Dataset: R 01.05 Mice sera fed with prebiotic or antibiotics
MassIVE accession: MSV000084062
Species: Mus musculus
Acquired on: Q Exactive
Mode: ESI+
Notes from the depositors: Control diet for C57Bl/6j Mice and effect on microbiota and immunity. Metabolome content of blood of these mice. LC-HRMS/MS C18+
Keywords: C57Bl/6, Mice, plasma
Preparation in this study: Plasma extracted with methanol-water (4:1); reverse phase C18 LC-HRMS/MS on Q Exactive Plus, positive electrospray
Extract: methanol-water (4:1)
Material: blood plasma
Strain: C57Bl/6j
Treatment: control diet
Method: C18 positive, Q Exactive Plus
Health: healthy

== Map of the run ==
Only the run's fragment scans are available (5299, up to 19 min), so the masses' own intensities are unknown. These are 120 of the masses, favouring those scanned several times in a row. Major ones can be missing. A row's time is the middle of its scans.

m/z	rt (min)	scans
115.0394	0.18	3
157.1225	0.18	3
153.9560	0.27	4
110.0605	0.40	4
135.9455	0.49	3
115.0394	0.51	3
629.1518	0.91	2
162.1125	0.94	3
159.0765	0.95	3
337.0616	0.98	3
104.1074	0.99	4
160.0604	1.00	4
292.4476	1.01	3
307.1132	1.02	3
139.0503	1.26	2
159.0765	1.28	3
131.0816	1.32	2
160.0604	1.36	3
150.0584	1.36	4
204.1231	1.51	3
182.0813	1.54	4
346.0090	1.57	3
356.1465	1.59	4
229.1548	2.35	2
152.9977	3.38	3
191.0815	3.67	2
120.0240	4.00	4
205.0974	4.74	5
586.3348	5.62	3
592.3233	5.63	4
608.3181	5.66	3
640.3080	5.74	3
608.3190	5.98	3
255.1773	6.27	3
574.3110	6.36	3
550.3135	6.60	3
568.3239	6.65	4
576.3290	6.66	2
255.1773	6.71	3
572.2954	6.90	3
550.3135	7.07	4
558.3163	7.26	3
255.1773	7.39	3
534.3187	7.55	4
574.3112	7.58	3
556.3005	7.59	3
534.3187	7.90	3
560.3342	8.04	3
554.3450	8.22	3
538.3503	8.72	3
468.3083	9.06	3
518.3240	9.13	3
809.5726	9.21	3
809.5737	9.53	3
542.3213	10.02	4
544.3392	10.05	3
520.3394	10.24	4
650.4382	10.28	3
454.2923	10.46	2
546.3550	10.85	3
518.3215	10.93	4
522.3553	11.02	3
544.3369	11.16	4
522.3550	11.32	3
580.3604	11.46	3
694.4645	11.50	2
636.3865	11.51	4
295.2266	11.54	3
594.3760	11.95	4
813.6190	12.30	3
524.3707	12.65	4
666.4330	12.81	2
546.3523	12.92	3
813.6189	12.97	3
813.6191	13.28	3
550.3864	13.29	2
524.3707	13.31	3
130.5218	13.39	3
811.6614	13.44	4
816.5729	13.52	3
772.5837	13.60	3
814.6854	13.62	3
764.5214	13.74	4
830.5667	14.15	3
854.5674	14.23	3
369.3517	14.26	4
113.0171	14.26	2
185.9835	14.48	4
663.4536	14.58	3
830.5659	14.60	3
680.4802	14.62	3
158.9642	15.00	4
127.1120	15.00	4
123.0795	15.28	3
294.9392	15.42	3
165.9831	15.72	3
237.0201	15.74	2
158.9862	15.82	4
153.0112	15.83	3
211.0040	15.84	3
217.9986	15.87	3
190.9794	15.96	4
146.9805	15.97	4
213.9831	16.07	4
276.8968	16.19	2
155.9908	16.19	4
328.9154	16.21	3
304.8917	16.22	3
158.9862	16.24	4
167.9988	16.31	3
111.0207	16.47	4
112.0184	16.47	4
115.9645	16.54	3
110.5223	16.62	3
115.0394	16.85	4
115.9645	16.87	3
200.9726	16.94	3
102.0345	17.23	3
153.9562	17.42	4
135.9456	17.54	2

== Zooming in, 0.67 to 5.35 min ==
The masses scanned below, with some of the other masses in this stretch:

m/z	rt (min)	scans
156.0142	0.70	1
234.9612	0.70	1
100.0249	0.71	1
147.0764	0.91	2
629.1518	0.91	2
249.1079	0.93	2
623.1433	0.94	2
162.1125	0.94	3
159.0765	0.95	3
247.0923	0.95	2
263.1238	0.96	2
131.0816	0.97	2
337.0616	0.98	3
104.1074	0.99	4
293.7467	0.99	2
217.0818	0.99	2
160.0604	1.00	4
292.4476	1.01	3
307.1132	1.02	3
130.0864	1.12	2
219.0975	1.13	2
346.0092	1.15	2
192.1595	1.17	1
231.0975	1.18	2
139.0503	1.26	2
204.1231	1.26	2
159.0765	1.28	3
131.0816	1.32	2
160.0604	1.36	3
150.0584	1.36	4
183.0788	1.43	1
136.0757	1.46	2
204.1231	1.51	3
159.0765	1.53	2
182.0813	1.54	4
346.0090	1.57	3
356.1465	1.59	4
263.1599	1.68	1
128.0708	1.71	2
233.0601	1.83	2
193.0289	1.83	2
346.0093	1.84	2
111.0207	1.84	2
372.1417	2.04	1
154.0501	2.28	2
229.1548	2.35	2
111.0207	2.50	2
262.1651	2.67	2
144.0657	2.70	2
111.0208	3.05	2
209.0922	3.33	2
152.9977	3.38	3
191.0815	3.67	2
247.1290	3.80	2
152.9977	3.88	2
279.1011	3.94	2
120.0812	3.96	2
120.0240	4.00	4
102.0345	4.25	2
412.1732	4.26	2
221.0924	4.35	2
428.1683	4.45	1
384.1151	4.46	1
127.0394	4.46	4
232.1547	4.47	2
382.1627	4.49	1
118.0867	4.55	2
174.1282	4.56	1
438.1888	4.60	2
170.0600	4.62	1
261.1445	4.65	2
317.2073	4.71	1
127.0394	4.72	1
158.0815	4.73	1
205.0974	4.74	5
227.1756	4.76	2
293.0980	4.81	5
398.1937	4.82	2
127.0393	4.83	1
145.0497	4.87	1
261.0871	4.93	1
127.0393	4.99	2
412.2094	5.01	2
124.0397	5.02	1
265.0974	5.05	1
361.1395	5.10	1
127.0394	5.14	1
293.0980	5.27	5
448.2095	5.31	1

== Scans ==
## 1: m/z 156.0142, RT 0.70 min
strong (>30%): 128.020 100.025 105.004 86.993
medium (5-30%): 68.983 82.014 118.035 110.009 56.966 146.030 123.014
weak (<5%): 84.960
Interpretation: Reads as magnesium adduct ion (MgC4H6NO4+).

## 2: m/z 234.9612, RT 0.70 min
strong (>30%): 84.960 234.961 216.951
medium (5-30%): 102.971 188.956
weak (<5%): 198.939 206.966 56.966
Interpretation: Likely inorganic or metal-containing ion.

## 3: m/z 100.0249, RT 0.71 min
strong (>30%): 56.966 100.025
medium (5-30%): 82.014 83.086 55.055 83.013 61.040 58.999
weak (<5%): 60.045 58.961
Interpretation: Precursor loses H2O to 82.014.

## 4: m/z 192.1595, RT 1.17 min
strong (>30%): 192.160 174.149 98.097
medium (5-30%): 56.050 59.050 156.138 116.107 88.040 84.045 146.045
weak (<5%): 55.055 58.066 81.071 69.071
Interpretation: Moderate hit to Triisopropanolamine, CC(O)CN(CC(C)O)CC(C)O; C9H21NO3 as [M+H]+. The formula is firmer than the structure.
Fragment ions: m/z 55.055 C4H7+ | m/z 56.050 C3H6N+ | m/z 58.066 C3H8N+ | m/z 59.050 C3H7O+ | m/z 69.071 C5H9+ | m/z 81.071 C6H9+ | m/z 98.097 C6H12N+ | m/z 116.107 C6H14NO+ | m/z 156.138 C9H18NO+ | m/z 174.149 C9H20NO2+ | m/z 192.160 C9H22NO3+ (precursor)

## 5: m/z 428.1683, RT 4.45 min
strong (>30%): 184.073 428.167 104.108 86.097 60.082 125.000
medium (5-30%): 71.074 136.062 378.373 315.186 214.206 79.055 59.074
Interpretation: Likely formula C16H30NO10P ([M+H]+, ion C16H31NO10P+).
Structure candidates for C16H30NO10P [M+H]+, most likely first: CC(=O)OC(COC(=O)CCCCC(=O)O)COP(=O)([O-])OCC[N+](C)(C)C (in silico), p=0.05 | CC(=O)OCC(COP(=O)([O-])OCC[N+](C)(C)C)OC(=O)CCCCC(=O)O (in silico), p=0.04 | C[N+](C)(C)CCOP(=O)([O-])OCC(OC(=O)CCCCCCC(=O)O)C(=O)O (in silico), p=0.03 | none of these, p=0.88
Fragment ions: m/z 60.082 C3H10N+ | m/z 79.055 C6H7+ | m/z 86.097 C5H12N+ | m/z 104.108 C5H14NO+ | m/z 125.000 C2H6O4P+ | m/z 136.062 C4H10NO4+ | m/z 184.073 C5H15NO4P+ | m/z 428.167 C16H31NO10P+ (precursor)

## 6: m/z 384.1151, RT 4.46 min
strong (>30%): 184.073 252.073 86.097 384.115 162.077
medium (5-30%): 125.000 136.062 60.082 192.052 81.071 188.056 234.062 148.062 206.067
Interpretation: Precursor loses C5H8O4 to 252.073. Low-mass fragments fit 86.097 C5H12N+, 81.071 C6H9+, 60.082 C3H10N+. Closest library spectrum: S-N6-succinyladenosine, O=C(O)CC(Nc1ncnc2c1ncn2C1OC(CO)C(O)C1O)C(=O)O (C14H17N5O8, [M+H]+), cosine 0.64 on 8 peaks; too weak to name it.

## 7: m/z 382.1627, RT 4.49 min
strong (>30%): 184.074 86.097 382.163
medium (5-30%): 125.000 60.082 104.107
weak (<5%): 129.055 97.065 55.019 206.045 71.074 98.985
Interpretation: Ion formula probably C15H29NO8P+.
Fragment ions: m/z 60.082 C3H10N+ | m/z 86.097 C5H12N+ | m/z 97.065 C6H9O+ | m/z 104.107 C5H14NO+ | m/z 125.000 C2H6O4P+ | m/z 129.055 C6H9O3+ | m/z 184.074 C5H15NO4P+ | m/z 382.163 C15H29NO8P+ (precursor)

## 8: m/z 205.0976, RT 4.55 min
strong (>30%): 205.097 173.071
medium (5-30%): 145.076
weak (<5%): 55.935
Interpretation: Ion formula probably C11H13N2O2+.
Fragment ions: m/z 145.076 C9H9N2+ | m/z 173.071 C10H9N2O+ | m/z 205.097 C11H13N2O2+ (precursor)

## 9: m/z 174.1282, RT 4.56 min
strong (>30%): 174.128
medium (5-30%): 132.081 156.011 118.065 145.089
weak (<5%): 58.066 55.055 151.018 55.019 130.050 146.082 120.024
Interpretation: Likely formula C12H15N ([M+H]+, ion C12H16N+).
Structure candidates for C12H15N [M+H]+, most likely first: 2,2,4-Trimethyl-1,2-dihydroquinoline, CC1=CC(C)(C)Nc2ccccc21, p=0.48 | CC1Cc2cccc3c2N1C(C)C3, p=0.03 | none of these, p=0.49
Fragment ions: m/z 55.055 C4H7+ | m/z 58.066 C3H8N+ | m/z 118.065 C8H8N+ | m/z 132.081 C9H10N+ | m/z 145.089 C10H11N+• | m/z 174.128 C12H16N+ (precursor)

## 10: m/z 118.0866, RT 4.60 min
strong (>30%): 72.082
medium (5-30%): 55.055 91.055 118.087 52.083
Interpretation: The ion is C5H12NO2+.
Fragment ions: m/z 55.055 C4H7+ | m/z 72.082 C4H10N+ | m/z 118.087 C5H12NO2+ (precursor)

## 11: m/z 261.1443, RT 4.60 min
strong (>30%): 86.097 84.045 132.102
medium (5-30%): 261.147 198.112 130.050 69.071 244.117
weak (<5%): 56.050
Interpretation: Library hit: gamma-Glutamylleucine; C11H20N2O5; [M+H]+; N(C(=O)CCC(N)C(=O)O)C(CC(C)C)C(=O)O. A positional isomer or stereoisomer could give the same spectrum. (Organic acids and derivatives / Carboxylic acids and derivatives).
Fragment ions: m/z 56.050 C3H6N+ | m/z 84.045 C4H6NO+ | m/z 86.097 C5H12N+ | m/z 130.050 C5H8NO3+ | m/z 132.102 C6H14NO2+ | m/z 261.147 C11H21N2O5+ (precursor)

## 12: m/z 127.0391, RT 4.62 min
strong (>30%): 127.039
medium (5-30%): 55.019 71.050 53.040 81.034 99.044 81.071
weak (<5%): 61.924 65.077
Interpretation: The ion is C6H7O3+. Likely class: Pyrans.
Fragment ions: m/z 53.040 C4H5+ | m/z 55.019 C3H3O+ | m/z 71.050 C4H7O+ | m/z 81.034 C5H5O+ | m/z 99.044 C5H7O2+ | m/z 127.039 C6H7O3+ (precursor)

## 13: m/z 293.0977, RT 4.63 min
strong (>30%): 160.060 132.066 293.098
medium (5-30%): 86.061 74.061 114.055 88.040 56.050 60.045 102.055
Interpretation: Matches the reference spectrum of EDTA. Formula C10H16N2O8, ion [M+H]+, structure O=C(O)CN(CCN(CC(=O)O)CC(=O)O)CC(=O)O. Compound class: Organic acids and derivatives > Carboxylic acids and derivatives.
Fragment ions: m/z 56.050 C3H6N+ | m/z 60.045 C2H6NO+ | m/z 74.061 C3H8NO+ | m/z 86.061 C4H8NO+ | m/z 88.040 C3H6NO2+ | m/z 102.055 C4H8NO2+ | m/z 114.055 C5H8NO2+ | m/z 132.066 C5H10NO3+ | m/z 160.060 C6H10NO4+ from *CCN(CC(=O)O)CC(=O)O | m/z 293.098 C10H17N2O8+ (precursor)

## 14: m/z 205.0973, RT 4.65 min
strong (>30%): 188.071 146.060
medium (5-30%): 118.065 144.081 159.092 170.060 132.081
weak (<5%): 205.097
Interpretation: [M+H]+, C11H12N2O2, NC(Cc1c[nH]c2ccccc12)C(=O)O, Tryptophan [level 2] Ambiguous: O=C(O)CNCc1c[nH]c2ccccc12 fits too.
Fragment ions: m/z 118.065 C8H8N+ | m/z 132.081 C9H10N+ | m/z 144.081 C10H10N+ | m/z 146.060 C9H8NO+ | m/z 159.092 C10H11N2+ | m/z 170.060 C11H8NO+ | m/z 188.071 C11H10NO2+ | m/z 205.097 C11H13N2O2+ (precursor)

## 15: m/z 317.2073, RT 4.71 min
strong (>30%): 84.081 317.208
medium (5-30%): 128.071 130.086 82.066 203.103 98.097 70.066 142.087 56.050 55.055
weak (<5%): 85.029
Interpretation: Likely formula C15H28N2O5 ([M+H]+, ion C15H29N2O5+). Likely class: Carboxylic acids and derivatives.
Fragment ions: m/z 55.055 C4H7+ | m/z 56.050 C3H6N+ | m/z 70.066 C4H8N+ | m/z 82.066 C5H8N+ | m/z 84.081 C5H10N+ | m/z 85.029 C4H5O2+ | m/z 98.097 C6H12N+ | m/z 128.071 C6H10NO2+ | m/z 130.086 C6H12NO2+ | m/z 142.087 C7H12NO2+ | m/z 203.103 C8H15N2O4+ | m/z 317.208 C15H29N2O5+ (precursor)

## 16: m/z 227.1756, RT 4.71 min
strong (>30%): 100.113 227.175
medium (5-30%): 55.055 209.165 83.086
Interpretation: The ion is C12H23N2O2+.
Fragment ions: m/z 55.055 C4H7+ | m/z 83.086 C6H11+ | m/z 100.113 C6H14N+ | m/z 209.165 C12H21N2O+ | m/z 227.175 C12H23N2O2+ (precursor)

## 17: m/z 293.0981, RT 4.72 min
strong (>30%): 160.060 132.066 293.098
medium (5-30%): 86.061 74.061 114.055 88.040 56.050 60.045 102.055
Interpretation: Putatively EDTA (C10H16N2O8, [M+H]+): O=C(O)CN(CCN(CC(=O)O)CC(=O)O)CC(=O)O. Compound class: Organic acids and derivatives > Carboxylic acids and derivatives.
Fragment ions: m/z 56.050 C3H6N+ | m/z 60.045 C2H6NO+ | m/z 74.061 C3H8NO+ | m/z 86.061 C4H8NO+ | m/z 88.040 C3H6NO2+ | m/z 102.055 C4H8NO2+ | m/z 114.055 C5H8NO2+ | m/z 132.066 C5H10NO3+ | m/z 160.060 C6H10NO4+ from *CCN(CC(=O)O)CC(=O)O | m/z 293.098 C10H17N2O8+ (precursor)

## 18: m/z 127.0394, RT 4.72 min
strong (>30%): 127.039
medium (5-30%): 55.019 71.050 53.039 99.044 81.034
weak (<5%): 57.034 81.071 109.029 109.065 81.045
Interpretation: The ion is C6H7O3+. Likely class: Pyrans.
Fragment ions: m/z 53.039 C4H5+ | m/z 55.019 C3H3O+ | m/z 57.034 C3H5O+ | m/z 71.050 C4H7O+ | m/z 81.034 C5H5O+ | m/z 99.044 C5H7O2+ | m/z 109.029 C6H5O2+ | m/z 127.039 C6H7O3+ (precursor)

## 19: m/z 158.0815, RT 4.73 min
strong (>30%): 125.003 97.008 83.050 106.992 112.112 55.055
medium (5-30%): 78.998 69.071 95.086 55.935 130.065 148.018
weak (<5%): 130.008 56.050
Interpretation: The ion is C7H12NO3+. A better scan would help confirm this. Much of the strong signal is not assigned to this ion.

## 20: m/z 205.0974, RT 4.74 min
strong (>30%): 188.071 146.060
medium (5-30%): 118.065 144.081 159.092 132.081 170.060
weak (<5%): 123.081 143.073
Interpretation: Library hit: Tryptophan; C11H12N2O2; [M+H]+; O=C(O)C(N)Cc1c[nH]c2ccccc12. Could also be O=C(O)CNCc1c[nH]c2ccccc12.
Fragment ions: m/z 118.065 C8H8N+ | m/z 132.081 C9H10N+ | m/z 144.081 C10H10N+ | m/z 146.060 C9H8NO+ | m/z 159.092 C10H11N2+ | m/z 170.060 C11H8NO+ | m/z 188.071 C11H10NO2+

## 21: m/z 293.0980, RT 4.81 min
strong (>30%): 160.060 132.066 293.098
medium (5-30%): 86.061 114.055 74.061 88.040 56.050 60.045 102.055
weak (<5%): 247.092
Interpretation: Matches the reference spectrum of EDTA. Formula C10H16N2O8, ion [M+H]+, structure O=C(O)CN(CCN(CC(=O)O)CC(=O)O)CC(=O)O.
Fragment ions: m/z 56.050 C3H6N+ | m/z 60.045 C2H6NO+ | m/z 74.061 C3H8NO+ | m/z 86.061 C4H8NO+ | m/z 88.040 C3H6NO2+ | m/z 102.055 C4H8NO2+ | m/z 114.055 C5H8NO2+ | m/z 132.066 C5H10NO3+ | m/z 160.060 C6H10NO4+ from *CCN(CC(=O)O)CC(=O)O | m/z 247.092 C9H15N2O6+ | m/z 293.098 C10H17N2O8+ (precursor)

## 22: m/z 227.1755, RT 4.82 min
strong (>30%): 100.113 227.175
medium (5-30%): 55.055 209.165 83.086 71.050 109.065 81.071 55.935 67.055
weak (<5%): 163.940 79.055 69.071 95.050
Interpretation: The ion is C12H23N2O2+. A better scan would help confirm this.
Fragment ions: m/z 55.055 C4H7+ | m/z 67.055 C5H7+ | m/z 71.050 C4H7O+ | m/z 79.055 C6H7+ | m/z 81.071 C6H9+ | m/z 83.086 C6H11+ | m/z 100.113 C6H14N+ | m/z 109.065 C7H9O+ | m/z 209.165 C12H21N2O+ | m/z 227.175 C12H23N2O2+ (precursor)

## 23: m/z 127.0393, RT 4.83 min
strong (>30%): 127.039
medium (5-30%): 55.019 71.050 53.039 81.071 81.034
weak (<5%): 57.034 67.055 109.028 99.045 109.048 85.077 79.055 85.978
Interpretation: The ion is C6H7O3+. Likely class: Pyrans.
Fragment ions: m/z 53.039 C4H5+ | m/z 55.019 C3H3O+ | m/z 57.034 C3H5O+ | m/z 71.050 C4H7O+ | m/z 81.034 C5H5O+ | m/z 99.045 C5H7O2+ | m/z 109.028 C6H5O2+ | m/z 127.039 C6H7O3+ (precursor)

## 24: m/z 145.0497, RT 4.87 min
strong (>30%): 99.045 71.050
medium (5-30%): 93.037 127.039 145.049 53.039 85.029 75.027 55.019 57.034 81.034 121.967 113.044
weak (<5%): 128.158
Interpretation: The ion is C6H9O4+.
Fragment ions: m/z 53.039 C4H5+ | m/z 55.019 C3H3O+ | m/z 57.034 C3H5O+ | m/z 71.050 C4H7O+ | m/z 81.034 C5H5O+ | m/z 85.029 C4H5O2+ | m/z 99.045 C5H7O2+ | m/z 127.039 C6H7O3+ | m/z 145.049 C6H9O4+ (precursor)

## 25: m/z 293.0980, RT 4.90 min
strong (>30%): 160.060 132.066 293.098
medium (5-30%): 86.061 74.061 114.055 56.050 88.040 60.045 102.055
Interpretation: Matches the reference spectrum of EDTA. Formula C10H16N2O8, ion [M+H]+, structure OC(=O)CN(CCN(CC(=O)O)CC(=O)O)CC(=O)O.
Fragment ions: m/z 56.050 C3H6N+ | m/z 60.045 C2H6NO+ | m/z 74.061 C3H8NO+ | m/z 86.061 C4H8NO+ | m/z 88.040 C3H6NO2+ | m/z 102.055 C4H8NO2+ | m/z 114.055 C5H8NO2+ | m/z 132.066 C5H10NO3+ | m/z 160.060 C6H10NO4+ from *CCN(CC(=O)O)CC(=O)O | m/z 293.098 C10H17N2O8+ (precursor)

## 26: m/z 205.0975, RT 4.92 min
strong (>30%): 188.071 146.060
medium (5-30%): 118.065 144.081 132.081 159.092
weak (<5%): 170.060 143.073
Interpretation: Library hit: Tryptophan; C11H12N2O2; [M+H]+; NC(Cc1c[nH]c2ccccc12)C(=O)O. Could also be O=C(O)CNCc1c[nH]c2ccccc12.
Fragment ions: m/z 118.065 C8H8N+ | m/z 132.081 C9H10N+ | m/z 144.081 C10H10N+ | m/z 146.060 C9H8NO+ | m/z 159.092 C10H11N2+ | m/z 170.060 C11H8NO+ | m/z 188.071 C11H10NO2+

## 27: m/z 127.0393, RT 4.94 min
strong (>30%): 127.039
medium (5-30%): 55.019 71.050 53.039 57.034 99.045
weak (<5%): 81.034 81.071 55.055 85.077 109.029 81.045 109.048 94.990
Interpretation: The ion is C6H7O3+.
Fragment ions: m/z 53.039 C4H5+ | m/z 55.019 C3H3O+ | m/z 55.055 C4H7+ | m/z 57.034 C3H5O+ | m/z 71.050 C4H7O+ | m/z 81.034 C5H5O+ | m/z 99.045 C5H7O2+ | m/z 109.029 C6H5O2+ | m/z 127.039 C6H7O3+ (precursor)

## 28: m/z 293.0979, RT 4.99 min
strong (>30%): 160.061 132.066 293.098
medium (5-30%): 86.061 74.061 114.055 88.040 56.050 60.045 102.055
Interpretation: [M+H]+, C10H16N2O8, O=C(O)CN(CCN(CC(=O)O)CC(=O)O)CC(=O)O, EDTA [level 2]. (Organic acids and derivatives > Carboxylic acids and derivatives).
Fragment ions: m/z 56.050 C3H6N+ | m/z 60.045 C2H6NO+ | m/z 74.061 C3H8NO+ | m/z 86.061 C4H8NO+ | m/z 88.040 C3H6NO2+ | m/z 102.055 C4H8NO2+ | m/z 114.055 C5H8NO2+ | m/z 132.066 C5H10NO3+ | m/z 160.061 C6H10NO4+ from *CCN(CC(=O)O)CC(=O)O | m/z 293.098 C10H17N2O8+ (precursor)

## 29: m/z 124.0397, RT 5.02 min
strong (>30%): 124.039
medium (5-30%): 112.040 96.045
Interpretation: The ion is C6H6NO2+.
Structure candidates for C6H5NO2 [M+H]+, most likely first: 5-hydroxypyridine-2-carbaldehyde, O=Cc1ccc(O)cn1, p=0.07 | 3-hydroxypyridine-2-carbaldehyde, O=Cc1ncccc1O, p=0.04 | 4-oxo-1H-pyridine-2-carbaldehyde, O=Cc1cc(=O)cc[nH]1, p=0.04 | [1,3]dioxolo[4,5-b]pyridine, c1cnc2c(c1)OCO2, p=0.04 | none of these, p=0.81
Fragment ions: m/z 96.045 C5H6NO+ | m/z 124.039 C6H6NO2+ (precursor)

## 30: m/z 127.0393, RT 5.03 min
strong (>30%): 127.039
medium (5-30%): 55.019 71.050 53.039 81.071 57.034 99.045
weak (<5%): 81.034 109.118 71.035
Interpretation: The ion is C6H7O3+. Likely class: Pyrans.
Fragment ions: m/z 53.039 C4H5+ | m/z 55.019 C3H3O+ | m/z 57.034 C3H5O+ | m/z 71.050 C4H7O+ | m/z 81.034 C5H5O+ | m/z 99.045 C5H7O2+ | m/z 127.039 C6H7O3+ (precursor)

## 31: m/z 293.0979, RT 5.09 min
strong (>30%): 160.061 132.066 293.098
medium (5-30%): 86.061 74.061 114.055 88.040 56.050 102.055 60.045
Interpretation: C10H16N2O8, seen as [M+H]+. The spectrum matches EDTA, O=C(O)CN(CCN(CC(=O)O)CC(=O)O)CC(=O)O (MSI level 2).
Fragment ions: m/z 56.050 C3H6N+ | m/z 60.045 C2H6NO+ | m/z 74.061 C3H8NO+ | m/z 86.061 C4H8NO+ | m/z 88.040 C3H6NO2+ | m/z 102.055 C4H8NO2+ | m/z 114.055 C5H8NO2+ | m/z 132.066 C5H10NO3+ | m/z 160.061 C6H10NO4+ from *CCN(CC(=O)O)CC(=O)O | m/z 293.098 C10H17N2O8+ (precursor)

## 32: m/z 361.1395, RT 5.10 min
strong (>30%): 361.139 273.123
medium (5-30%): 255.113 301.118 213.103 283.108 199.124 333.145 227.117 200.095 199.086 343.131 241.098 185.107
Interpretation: Likely formula C18H20N2O6 ([M+H]+, ion C18H21N2O6+).
Structure candidates for C18H20N2O6 [M+H]+, most likely first: CC1=C(CCC(=O)O)C(=Cc2[nH]c(C=O)c(C)c2CCC(=O)O)NC1=O (in silico), p=0.09 | Cc1c(-c2[nH]c(C=O)c(CCC(=O)O)c2C)[nH]c(C=O)c1CCC(=O)O (in silico), p=0.03 | Cc1c(C=O)[nH]c(-c2[nH]c(C=O)c(C)c2CCC(=O)O)c1CCC(=O)O (in silico), p=0.03 | none of these, p=0.85
Fragment ions: m/z 199.086 C12H11N2O+ | m/z 199.124 C13H15N2+ | m/z 200.095 C12H12N2O+• | m/z 213.103 C13H13N2O+ | m/z 227.117 C11H17NO4+• | m/z 241.098 C14H13N2O2+ | m/z 255.113 C15H15N2O2+ | m/z 283.108 C16H15N2O3+ | m/z 301.118 C16H17N2O4+ | m/z 333.145 C17H21N2O5+ | m/z 343.131 C18H19N2O5+ | m/z 361.139 C18H21N2O6+ (precursor)

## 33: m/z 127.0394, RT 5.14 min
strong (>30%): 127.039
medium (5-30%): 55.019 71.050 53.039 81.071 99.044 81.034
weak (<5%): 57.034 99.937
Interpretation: The ion is C6H7O3+. Likely class: Pyrans.
Fragment ions: m/z 53.039 C4H5+ | m/z 55.019 C3H3O+ | m/z 57.034 C3H5O+ | m/z 71.050 C4H7O+ | m/z 81.034 C5H5O+ | m/z 99.044 C5H7O2+ | m/z 127.039 C6H7O3+ (precursor)

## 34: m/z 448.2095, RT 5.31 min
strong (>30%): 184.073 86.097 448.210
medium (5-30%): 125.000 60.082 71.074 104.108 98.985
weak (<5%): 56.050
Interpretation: Ion formula probably C20H35NO8P+. This ion alone may not settle the call.
Fragment ions: m/z 60.082 C3H10N+ | m/z 86.097 C5H12N+ | m/z 98.985 H4O4P+ | m/z 104.108 C5H14NO+ | m/z 125.000 C2H6O4P+ | m/z 184.073 C5H15NO4P+ | m/z 448.210 C20H35NO8P+ (precursor)

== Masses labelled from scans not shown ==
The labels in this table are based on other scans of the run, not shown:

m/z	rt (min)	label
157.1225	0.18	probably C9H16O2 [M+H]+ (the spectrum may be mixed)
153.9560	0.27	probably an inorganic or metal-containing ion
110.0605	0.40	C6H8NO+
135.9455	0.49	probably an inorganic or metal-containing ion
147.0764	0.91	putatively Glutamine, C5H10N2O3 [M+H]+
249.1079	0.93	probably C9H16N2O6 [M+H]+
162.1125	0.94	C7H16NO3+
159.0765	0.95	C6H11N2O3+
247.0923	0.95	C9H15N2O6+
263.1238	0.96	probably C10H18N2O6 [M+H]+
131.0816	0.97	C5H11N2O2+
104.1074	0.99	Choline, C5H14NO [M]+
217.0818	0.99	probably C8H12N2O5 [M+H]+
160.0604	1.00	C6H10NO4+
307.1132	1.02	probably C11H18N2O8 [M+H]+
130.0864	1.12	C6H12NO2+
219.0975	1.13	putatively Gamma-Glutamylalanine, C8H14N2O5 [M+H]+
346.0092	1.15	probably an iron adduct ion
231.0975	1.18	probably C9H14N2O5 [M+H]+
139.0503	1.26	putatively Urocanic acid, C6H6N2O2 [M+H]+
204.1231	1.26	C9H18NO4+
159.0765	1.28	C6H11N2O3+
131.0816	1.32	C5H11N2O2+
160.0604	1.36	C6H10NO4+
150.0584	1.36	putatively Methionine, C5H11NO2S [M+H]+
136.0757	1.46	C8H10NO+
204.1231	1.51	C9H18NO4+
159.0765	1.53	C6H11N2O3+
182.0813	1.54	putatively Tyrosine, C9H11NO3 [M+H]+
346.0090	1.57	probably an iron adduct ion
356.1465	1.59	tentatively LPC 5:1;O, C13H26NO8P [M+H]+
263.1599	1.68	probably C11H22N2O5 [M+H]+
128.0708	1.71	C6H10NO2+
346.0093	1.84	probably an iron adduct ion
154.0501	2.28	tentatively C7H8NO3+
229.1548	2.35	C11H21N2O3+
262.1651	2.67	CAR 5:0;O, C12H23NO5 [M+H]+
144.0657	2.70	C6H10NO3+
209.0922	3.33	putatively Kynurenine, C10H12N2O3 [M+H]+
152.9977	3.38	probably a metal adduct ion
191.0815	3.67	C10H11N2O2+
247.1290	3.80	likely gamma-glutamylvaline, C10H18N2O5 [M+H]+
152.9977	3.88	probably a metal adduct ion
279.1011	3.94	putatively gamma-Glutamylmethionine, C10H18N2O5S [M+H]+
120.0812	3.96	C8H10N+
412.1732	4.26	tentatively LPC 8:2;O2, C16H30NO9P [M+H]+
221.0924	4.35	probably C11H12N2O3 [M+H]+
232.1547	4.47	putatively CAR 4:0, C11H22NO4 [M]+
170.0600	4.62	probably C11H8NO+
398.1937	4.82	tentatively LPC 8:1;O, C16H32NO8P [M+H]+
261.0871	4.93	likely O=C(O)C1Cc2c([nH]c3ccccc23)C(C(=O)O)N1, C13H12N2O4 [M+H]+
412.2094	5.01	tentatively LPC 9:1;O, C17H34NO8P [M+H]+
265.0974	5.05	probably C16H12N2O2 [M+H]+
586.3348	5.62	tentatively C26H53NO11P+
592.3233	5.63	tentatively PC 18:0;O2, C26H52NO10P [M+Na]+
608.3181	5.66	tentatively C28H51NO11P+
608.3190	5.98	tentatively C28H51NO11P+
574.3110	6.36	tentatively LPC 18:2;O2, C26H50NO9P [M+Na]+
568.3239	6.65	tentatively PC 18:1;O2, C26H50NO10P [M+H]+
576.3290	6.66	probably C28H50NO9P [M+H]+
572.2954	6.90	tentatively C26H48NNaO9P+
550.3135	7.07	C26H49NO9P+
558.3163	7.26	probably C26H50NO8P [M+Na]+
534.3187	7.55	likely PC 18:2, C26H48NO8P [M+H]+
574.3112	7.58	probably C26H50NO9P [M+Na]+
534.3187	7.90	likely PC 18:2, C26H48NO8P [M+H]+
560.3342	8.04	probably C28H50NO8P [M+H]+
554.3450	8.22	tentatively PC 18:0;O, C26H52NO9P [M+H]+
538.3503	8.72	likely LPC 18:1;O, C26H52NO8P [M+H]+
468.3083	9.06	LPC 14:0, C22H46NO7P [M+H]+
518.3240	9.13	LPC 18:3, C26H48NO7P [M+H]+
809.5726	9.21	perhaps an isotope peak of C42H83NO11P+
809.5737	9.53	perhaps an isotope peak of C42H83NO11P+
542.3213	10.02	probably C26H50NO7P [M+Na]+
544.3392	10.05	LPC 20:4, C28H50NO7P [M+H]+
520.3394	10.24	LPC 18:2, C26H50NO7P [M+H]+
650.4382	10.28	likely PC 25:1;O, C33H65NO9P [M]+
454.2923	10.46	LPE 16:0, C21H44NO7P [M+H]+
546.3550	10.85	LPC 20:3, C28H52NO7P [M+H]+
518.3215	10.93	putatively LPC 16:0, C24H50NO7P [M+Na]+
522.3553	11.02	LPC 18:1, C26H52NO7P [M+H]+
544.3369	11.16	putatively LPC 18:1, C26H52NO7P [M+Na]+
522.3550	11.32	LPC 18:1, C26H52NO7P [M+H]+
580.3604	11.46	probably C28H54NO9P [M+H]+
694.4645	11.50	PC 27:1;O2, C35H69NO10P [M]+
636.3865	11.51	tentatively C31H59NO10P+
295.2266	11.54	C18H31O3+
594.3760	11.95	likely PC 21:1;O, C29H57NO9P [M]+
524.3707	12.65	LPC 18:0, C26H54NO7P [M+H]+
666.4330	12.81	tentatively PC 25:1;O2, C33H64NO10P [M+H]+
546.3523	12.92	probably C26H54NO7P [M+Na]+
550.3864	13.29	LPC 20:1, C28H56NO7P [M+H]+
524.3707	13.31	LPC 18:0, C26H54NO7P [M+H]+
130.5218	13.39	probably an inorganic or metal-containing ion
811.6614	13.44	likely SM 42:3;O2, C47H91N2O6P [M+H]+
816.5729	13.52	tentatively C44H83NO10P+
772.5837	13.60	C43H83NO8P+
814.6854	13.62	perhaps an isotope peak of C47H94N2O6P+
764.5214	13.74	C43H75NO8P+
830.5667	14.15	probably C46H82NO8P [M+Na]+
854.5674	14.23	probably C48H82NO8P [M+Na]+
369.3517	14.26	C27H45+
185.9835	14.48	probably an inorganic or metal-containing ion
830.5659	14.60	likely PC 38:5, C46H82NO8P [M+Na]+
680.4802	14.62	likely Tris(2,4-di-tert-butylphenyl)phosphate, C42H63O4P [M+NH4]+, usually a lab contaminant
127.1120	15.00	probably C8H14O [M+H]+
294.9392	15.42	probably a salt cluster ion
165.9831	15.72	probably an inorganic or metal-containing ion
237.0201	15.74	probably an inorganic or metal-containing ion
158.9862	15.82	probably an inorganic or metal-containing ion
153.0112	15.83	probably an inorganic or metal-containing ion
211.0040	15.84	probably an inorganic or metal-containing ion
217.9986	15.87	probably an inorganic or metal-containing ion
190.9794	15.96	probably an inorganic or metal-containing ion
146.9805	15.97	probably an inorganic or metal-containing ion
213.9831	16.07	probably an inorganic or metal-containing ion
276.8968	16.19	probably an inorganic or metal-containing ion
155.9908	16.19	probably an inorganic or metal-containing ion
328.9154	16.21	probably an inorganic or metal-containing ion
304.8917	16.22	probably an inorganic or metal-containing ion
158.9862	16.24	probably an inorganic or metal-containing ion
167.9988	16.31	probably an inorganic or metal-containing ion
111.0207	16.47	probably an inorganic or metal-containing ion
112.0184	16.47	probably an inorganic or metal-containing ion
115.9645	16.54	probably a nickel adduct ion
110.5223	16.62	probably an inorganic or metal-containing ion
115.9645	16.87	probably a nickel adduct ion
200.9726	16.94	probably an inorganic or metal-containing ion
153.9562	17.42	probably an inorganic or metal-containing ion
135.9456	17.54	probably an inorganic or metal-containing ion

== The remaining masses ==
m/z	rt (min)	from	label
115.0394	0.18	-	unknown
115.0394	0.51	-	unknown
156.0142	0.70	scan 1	probably a magnesium adduct ion
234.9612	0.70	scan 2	probably an inorganic or metal-containing ion
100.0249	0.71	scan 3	unknown
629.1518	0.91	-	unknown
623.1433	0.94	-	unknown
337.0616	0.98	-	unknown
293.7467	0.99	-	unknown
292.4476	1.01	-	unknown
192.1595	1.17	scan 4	tentatively Triisopropanolamine or an isomer, C9H21NO3 [M+H]+, usually a lab contaminant
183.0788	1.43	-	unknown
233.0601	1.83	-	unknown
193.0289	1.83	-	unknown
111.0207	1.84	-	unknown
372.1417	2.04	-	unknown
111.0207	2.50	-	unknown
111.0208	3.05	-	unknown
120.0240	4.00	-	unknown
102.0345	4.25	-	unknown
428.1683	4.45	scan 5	probably C16H30NO10P [M+H]+
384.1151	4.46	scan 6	unknown
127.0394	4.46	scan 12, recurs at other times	C6H7O3+ (perhaps background, or a peak's tail)
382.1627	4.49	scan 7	tentatively C15H29NO8P+
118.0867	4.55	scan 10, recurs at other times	C5H12NO2+ (perhaps background, or a peak's tail)
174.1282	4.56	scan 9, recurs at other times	probably C12H15N [M+H]+ (perhaps background, or a peak's tail)
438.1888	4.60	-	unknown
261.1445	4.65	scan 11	putatively gamma-Glutamylleucine or an isomer, C11H20N2O5 [M+H]+
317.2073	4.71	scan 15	probably C15H28N2O5 [M+H]+
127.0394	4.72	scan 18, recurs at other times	C6H7O3+ (perhaps background, or a peak's tail)
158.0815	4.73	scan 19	probably C7H12NO3+ (the spectrum may be mixed)
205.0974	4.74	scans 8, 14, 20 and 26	putatively Tryptophan or an isomer, C11H12N2O2 [M+H]+
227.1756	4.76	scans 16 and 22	C12H23N2O2+
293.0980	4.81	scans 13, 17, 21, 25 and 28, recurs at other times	putatively EDTA, C10H16N2O8 [M+H]+, usually a lab contaminant (perhaps background, or a peak's tail)
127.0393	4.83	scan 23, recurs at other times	C6H7O3+ (perhaps background, or a peak's tail)
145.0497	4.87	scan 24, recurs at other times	C6H9O4+ (perhaps background, or a peak's tail)
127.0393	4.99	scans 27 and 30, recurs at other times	C6H7O3+ (perhaps background, or a peak's tail)
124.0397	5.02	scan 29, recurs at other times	C6H6NO2+ (perhaps background, or a peak's tail)
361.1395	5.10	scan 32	probably C18H20N2O6 [M+H]+
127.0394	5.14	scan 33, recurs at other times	C6H7O3+ (perhaps background, or a peak's tail)
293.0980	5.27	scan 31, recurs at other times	putatively EDTA, C10H16N2O8 [M+H]+, usually a lab contaminant (perhaps background, or a peak's tail)
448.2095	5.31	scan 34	tentatively C20H35NO8P+
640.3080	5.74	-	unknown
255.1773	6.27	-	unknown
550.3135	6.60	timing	probably [M+H-H2O]+ of the molecule that gives 568.3239 (tentatively PC 18:1;O2)
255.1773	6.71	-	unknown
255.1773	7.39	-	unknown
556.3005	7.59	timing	probably [M+Na]+ of the molecule that gives 534.3187 (likely PC 18:2)
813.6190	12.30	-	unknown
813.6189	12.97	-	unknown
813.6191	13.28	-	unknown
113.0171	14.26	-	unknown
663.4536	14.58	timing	probably [M+H]+ of the molecule that gives 680.4802 (likely Tris(2,4-di-tert-butylphenyl)phosphate), usually a lab contaminant
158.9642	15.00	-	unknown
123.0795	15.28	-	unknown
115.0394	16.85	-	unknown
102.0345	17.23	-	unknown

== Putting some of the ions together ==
- At 6.65 min, 2 masses probably come from one molecule, tentatively PC 18:1;O2 (C26H50NO10P): 568.3239 [M+H]+ and 550.3135 [M+H-H2O]+.
- At 7.55 min, 2 masses probably come from one molecule, likely PC 18:2 (C26H48NO8P): 534.3187 [M+H]+ and 556.3005 [M+Na]+.
- At 14.62 min, 2 masses probably come from one molecule, likely Tris(2,4-di-tert-butylphenyl)phosphate (C42H63O4P), usually a lab contaminant: 680.4802 [M+NH4]+ and 663.4536 [M+H]+.